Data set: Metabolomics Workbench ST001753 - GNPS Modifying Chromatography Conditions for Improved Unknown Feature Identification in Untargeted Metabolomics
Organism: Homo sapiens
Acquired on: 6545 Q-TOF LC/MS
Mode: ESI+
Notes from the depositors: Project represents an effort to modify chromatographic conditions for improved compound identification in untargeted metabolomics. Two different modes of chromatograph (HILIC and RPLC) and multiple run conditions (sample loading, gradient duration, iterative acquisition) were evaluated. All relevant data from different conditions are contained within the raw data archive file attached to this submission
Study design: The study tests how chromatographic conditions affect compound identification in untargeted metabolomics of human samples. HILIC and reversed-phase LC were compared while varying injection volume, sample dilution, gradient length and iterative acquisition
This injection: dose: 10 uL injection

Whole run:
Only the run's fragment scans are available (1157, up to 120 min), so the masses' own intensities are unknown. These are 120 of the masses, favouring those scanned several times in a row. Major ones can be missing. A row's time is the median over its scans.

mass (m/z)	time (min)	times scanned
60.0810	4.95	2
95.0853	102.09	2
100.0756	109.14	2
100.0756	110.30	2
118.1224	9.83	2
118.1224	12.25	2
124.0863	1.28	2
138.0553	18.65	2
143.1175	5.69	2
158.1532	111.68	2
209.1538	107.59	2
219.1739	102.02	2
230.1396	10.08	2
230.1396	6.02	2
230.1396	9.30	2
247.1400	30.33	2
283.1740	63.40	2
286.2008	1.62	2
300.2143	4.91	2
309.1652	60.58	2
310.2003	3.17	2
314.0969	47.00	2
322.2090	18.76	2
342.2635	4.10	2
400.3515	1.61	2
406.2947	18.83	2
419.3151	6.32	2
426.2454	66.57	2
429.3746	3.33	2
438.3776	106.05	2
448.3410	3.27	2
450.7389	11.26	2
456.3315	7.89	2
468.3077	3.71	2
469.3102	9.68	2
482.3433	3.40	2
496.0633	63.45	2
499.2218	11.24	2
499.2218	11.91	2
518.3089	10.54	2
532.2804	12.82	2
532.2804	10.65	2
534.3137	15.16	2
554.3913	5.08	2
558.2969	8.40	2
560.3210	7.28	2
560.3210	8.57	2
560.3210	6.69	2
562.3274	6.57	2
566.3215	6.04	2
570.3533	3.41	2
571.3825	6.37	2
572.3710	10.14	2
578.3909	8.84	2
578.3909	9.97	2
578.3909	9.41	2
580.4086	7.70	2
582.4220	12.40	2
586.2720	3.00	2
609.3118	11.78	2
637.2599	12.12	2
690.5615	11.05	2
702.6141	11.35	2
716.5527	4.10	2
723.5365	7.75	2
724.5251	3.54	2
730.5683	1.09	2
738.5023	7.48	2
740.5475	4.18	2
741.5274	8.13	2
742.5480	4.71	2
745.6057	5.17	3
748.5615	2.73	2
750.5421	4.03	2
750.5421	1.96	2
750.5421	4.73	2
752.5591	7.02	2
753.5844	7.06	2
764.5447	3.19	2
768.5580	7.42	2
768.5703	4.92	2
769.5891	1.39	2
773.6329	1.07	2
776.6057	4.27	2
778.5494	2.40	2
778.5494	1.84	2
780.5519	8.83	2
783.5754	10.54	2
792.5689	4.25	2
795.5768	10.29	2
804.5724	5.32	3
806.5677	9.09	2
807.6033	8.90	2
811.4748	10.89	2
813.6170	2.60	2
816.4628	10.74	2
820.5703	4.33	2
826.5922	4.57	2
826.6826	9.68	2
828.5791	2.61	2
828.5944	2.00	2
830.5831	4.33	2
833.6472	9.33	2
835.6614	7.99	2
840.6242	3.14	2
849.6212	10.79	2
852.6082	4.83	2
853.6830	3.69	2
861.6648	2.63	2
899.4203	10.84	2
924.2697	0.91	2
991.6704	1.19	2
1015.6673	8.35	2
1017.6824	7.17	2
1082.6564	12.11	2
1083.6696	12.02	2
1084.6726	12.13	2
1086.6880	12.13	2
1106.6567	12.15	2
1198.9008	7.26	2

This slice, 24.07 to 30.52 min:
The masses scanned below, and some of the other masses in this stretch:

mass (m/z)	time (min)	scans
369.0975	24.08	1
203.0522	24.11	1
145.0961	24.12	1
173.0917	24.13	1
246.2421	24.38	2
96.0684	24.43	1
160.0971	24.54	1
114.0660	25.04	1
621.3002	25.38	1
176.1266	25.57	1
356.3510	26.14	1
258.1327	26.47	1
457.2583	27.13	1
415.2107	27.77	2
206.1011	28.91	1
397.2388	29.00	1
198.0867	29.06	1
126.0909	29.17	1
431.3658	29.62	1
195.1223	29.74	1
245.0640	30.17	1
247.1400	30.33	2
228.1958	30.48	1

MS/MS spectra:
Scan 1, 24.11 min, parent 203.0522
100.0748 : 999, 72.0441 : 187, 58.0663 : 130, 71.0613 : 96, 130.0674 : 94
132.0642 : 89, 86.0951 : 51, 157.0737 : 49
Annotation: Best ion formula, uncertain: C6H12NaO6+. Much of the strong signal is not assigned to this ion.

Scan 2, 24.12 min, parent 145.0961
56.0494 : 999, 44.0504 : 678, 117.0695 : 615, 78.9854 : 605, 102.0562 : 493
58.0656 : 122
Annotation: Best ion formula, uncertain: C6H13N2O2+. The call may need more than this one scan.

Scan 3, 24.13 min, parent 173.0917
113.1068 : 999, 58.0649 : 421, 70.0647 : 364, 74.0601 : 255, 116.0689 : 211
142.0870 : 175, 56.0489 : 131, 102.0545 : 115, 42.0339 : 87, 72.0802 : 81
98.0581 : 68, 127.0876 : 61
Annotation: C7H13N2O3+; most likely C7H12N2O3 as [M+H]+. No structure assigned.
Fragment ions:
  42.0339 C2H4N+
  56.0489 C3H6N+
  58.0649 C3H8N+
  70.0647 C4H8N+
  72.0802 C4H10N+
  74.0601 C3H8NO+
  102.0545 C4H8NO2+
Candidates for C7H12N2O3 [M+H]+, with the chance of each:
  Glycyl-L-proline, NCC(=O)N1CCCC1C(=O)O 23%
  something else 77%

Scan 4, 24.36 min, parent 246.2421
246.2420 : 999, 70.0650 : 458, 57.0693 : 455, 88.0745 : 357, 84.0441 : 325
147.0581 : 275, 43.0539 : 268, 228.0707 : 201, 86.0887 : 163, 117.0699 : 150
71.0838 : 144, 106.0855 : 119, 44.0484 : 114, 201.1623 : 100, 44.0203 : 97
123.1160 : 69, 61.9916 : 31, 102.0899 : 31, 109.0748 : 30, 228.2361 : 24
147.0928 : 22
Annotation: C14H32NO2+; most likely C14H31NO2 as [M+H]+. No structure assigned.
Fragment ions:
  43.0539 C3H7+
  44.0484 C2H6N+
  57.0693 C4H9+
  70.0650 C4H8N+
  88.0745 C4H10NO+
  106.0855 C4H12NO2+
  123.1160 C9H15+
  246.2420 C14H32NO2+ (precursor)
Candidates, with the chance of each:
  Myristic acid, CCCCCCCCCCCCCC(=O)O as [M+NH4]+ 15%
  2-[decyl(2-hydroxyethyl)amino]ethanol, CCCCCCCCCCN(CCO)CCO as [M+H]+ 5%
  something else 80%

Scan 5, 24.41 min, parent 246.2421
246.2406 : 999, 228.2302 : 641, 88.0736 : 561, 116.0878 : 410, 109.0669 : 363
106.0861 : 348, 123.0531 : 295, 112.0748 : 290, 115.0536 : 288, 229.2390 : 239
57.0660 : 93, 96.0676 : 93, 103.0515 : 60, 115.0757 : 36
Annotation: Ion formula C14H32NO2+; adduct and structure open. This scan alone may not settle the call.

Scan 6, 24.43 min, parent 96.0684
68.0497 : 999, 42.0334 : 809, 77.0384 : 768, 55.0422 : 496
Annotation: Low-mass fragments fit 68.0497 C4H6N+, 42.0334 C2H4N+.

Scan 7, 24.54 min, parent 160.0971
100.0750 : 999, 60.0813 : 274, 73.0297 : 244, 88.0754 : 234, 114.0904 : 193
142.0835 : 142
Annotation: Ion formula C7H14NO3+; adduct and structure open.
Fragment ions:
  60.0813 C3H10N+
  88.0754 C4H10NO+
  100.0750 C5H10NO+
  114.0904 C6H12NO+

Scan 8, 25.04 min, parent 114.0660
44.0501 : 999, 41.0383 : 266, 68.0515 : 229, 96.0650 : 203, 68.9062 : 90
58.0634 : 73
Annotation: Best ion formula, uncertain: C4H8N3O+. The call may need more than this one scan.
Fragment ions:
  41.0383 C3H5+
  44.0501 C2H6N+
Candidates for C4H7N3O [M+H]+, with the chance of each:
  Creatinine, CN1CC(=O)NC1=N 17%
  something else 83%

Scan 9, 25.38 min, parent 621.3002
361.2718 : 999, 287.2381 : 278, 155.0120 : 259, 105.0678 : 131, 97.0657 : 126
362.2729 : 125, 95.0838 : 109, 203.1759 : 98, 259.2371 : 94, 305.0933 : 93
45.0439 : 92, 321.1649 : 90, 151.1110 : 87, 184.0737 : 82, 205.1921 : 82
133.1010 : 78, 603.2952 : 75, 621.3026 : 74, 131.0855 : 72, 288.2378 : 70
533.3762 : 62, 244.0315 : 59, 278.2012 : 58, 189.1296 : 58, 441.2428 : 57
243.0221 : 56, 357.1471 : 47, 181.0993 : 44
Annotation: Best ion formula, uncertain: C29H50O12P+. The call may need more than this one scan.
Fragment ions:
  131.0855 C10H11+
  133.1010 C10H13+
  151.1110 C10H15O+
  181.0993 C7H18O3P+
  305.0933 C16H18O4P+
  357.1471 C17H26O6P+
  361.2718 C23H37O3+
  621.3026 C29H50O12P+ (precursor)

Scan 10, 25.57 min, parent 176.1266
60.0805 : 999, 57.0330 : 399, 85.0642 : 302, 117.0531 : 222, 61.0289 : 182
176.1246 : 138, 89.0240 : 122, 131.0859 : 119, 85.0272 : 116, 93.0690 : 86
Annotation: Neutral losses: C3H9N to 117.0531, C3H9NO2 to 85.0642. Low-mass fragments fit 60.0805 C3H10N+, 57.0330 C3H5O+.

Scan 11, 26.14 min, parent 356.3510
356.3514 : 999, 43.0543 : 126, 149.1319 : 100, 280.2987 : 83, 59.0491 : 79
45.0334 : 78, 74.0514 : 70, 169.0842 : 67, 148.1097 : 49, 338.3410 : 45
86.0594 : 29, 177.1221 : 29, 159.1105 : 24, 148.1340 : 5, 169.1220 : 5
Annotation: Best ion formula, uncertain: C22H46NO2+.
Fragment ions:
  43.0543 C3H7+
  45.0334 C2H5O+
  59.0491 C3H7O+
  86.0594 C4H8NO+
  149.1319 C11H17+
  169.1220 C10H17O2+
  280.2987 C19H38N+
  338.3410 C22H44NO+
  356.3514 C22H46NO2+ (precursor)

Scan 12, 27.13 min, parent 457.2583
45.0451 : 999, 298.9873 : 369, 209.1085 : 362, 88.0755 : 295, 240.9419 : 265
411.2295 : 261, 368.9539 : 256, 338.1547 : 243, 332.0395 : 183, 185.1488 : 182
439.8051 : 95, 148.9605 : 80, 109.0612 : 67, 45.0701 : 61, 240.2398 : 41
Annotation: Low-mass fragments fit 88.0755 C4H10NO+, 45.0701 C3H9+.

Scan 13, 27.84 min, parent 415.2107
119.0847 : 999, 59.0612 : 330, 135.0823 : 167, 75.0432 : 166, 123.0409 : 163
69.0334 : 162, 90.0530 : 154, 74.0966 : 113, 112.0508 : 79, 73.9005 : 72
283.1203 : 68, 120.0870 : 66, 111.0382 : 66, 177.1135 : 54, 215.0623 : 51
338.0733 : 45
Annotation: Ion formula C24H31O6+; adduct and structure open.
Fragment ions:
  69.0334 C4H5O+
  75.0432 C3H7O2+
  119.0847 C9H11+
Candidates for C24H30O6 [M+H]+, with the chance of each:
  Austinoneol, C=C1C2(C)CC3=C(C)C4(C=CC(=O)OC4(C)C)CCC3(C)C1(C(=O)OC)C(=O)C2O 18%
  something else 82%

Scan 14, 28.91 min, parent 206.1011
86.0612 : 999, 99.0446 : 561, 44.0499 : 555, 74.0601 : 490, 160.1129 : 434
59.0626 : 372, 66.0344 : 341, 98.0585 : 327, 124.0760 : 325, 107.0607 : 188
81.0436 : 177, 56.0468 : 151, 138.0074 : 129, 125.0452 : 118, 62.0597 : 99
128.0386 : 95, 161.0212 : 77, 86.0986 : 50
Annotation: Best ion formula, uncertain: C8H16NO5+. The call may need more than this one scan.

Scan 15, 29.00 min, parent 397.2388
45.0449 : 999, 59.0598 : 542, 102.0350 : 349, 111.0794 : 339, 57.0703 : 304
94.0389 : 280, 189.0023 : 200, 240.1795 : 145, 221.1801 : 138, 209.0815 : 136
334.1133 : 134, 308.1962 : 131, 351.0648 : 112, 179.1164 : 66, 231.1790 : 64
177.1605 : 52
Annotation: Low-mass fragments fit 94.0389 C4H4N3+, 59.0598 C2H7N2+, 57.0703 C4H9+.

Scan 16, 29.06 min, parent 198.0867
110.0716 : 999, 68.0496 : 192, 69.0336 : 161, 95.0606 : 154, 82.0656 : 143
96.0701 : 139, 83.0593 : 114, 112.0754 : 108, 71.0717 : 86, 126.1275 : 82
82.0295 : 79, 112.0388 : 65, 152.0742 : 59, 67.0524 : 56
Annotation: C8H12N3O3+; most likely C8H11N3O3 as [M+H]+. No structure assigned. Likely class: Carboxylic acids and derivatives.
Fragment ions:
  68.0496 C4H6N+
  69.0336 C4H5O+
  82.0295 C4H4NO+
  82.0656 C5H8N+
  83.0593 C4H7N2+
  95.0606 C5H7N2+
  110.0716 C5H8N3+
  112.0388 C5H6NO2+
Candidates for C8H11N3O3 [M+H]+, with the chance of each:
  N-Acetylhistidine, CC(=O)NC(Cc1cnc[nH]1)C(=O)O 43%
  2-acetamido-3-(1H-imidazol-2-yl)propanoic acid, CC(=O)NC(Cc1ncc[nH]1)C(=O)O (in silico) 7%
  something else 50%

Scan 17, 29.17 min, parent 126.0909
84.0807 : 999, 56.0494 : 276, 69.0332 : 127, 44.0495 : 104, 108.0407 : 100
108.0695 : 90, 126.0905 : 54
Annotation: Best ion formula, uncertain: C7H12NO+.
Fragment ions:
  44.0495 C2H6N+
  56.0494 C3H6N+
  69.0332 C4H5O+
  84.0807 C5H10N+
  126.0905 C7H12NO+ (precursor)

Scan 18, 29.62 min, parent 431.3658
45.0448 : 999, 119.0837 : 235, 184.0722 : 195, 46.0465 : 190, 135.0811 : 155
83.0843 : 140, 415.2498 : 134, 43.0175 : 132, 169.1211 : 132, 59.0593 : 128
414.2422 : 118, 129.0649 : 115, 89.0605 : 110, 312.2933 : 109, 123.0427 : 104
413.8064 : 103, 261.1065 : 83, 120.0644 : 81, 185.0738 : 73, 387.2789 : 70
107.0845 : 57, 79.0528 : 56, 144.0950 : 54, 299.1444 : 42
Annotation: Low-mass fragments fit 129.0649 C5H9N2O2+, 120.0644 C4H10NO3+, 107.0845 C8H11+, 43.0175 C2H3O+.

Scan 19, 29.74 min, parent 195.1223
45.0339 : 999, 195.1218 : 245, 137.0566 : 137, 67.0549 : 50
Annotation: C8H19O5+; most likely C8H18O5 as [M+H]+. No structure assigned.
Fragment ions:
  45.0339 C2H5O+
  67.0549 C5H7+
  195.1218 C8H19O5+ (precursor)

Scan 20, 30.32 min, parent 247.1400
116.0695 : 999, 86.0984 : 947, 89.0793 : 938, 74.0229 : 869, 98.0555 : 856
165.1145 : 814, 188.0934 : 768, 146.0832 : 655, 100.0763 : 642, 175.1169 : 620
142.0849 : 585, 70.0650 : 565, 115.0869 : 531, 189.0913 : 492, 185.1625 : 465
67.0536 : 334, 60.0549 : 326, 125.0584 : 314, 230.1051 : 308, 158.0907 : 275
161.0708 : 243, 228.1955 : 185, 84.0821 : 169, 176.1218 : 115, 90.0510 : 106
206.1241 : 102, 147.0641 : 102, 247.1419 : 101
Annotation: Low-mass fragments fit 116.0695 C5H10NO2+, 115.0869 C5H11N2O+, 100.0763 C5H10NO+, 74.0229 C2H4NO2+, 70.0650 C4H8N+, 67.0536 C5H7+.

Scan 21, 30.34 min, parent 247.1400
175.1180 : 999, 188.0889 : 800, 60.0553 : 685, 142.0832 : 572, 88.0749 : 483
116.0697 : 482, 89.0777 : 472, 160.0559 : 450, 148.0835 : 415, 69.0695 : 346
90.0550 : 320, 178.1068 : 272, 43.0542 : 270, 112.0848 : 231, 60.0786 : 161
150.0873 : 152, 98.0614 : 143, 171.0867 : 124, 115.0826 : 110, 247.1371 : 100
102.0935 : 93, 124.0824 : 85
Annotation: Low-mass fragments fit 171.0867 C6H11N4O2+, 116.0697 C5H10NO2+, 90.0550 C3H8NO2+, 88.0749 C4H10NO+, 69.0695 C5H9+, 43.0542 C3H7+.

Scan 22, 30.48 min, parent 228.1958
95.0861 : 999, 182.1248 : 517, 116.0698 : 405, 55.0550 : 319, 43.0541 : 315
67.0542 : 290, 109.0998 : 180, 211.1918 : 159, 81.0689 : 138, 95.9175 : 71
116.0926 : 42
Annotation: Ion formula C13H26NO2+; adduct and structure open.
Fragment ions:
  43.0541 C3H7+
  55.0550 C4H7+
  67.0542 C5H7+
  81.0689 C6H9+
  95.0861 C7H11+
  116.0698 C5H10NO2+

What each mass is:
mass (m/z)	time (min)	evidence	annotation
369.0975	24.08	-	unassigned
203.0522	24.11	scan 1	tentatively C6H12NaO6+ (the spectrum may be mixed)
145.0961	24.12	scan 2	tentatively C6H13N2O2+
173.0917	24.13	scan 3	probably C7H12N2O3 [M+H]+
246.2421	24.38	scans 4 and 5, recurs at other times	probably C14H31NO2 [M+H]+ (perhaps background, or a peak's tail)
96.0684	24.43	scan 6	unassigned
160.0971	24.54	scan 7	C7H14NO3+
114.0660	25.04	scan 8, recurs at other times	tentatively C4H8N3O+ (perhaps background, or a peak's tail)
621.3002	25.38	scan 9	tentatively C29H50O12P+
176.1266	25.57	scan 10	unassigned
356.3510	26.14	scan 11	tentatively C22H46NO2+
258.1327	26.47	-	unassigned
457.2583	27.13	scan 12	unassigned
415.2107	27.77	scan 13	C24H31O6+
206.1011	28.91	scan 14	tentatively C8H16NO5+
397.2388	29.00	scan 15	unassigned
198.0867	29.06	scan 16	probably C8H11N3O3 [M+H]+
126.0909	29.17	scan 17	tentatively C7H12NO+
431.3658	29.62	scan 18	unassigned
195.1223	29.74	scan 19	probably C8H18O5 [M+H]+
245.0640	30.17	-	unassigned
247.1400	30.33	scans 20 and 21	unassigned
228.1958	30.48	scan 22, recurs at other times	C13H26NO2+ (perhaps background, or a peak's tail)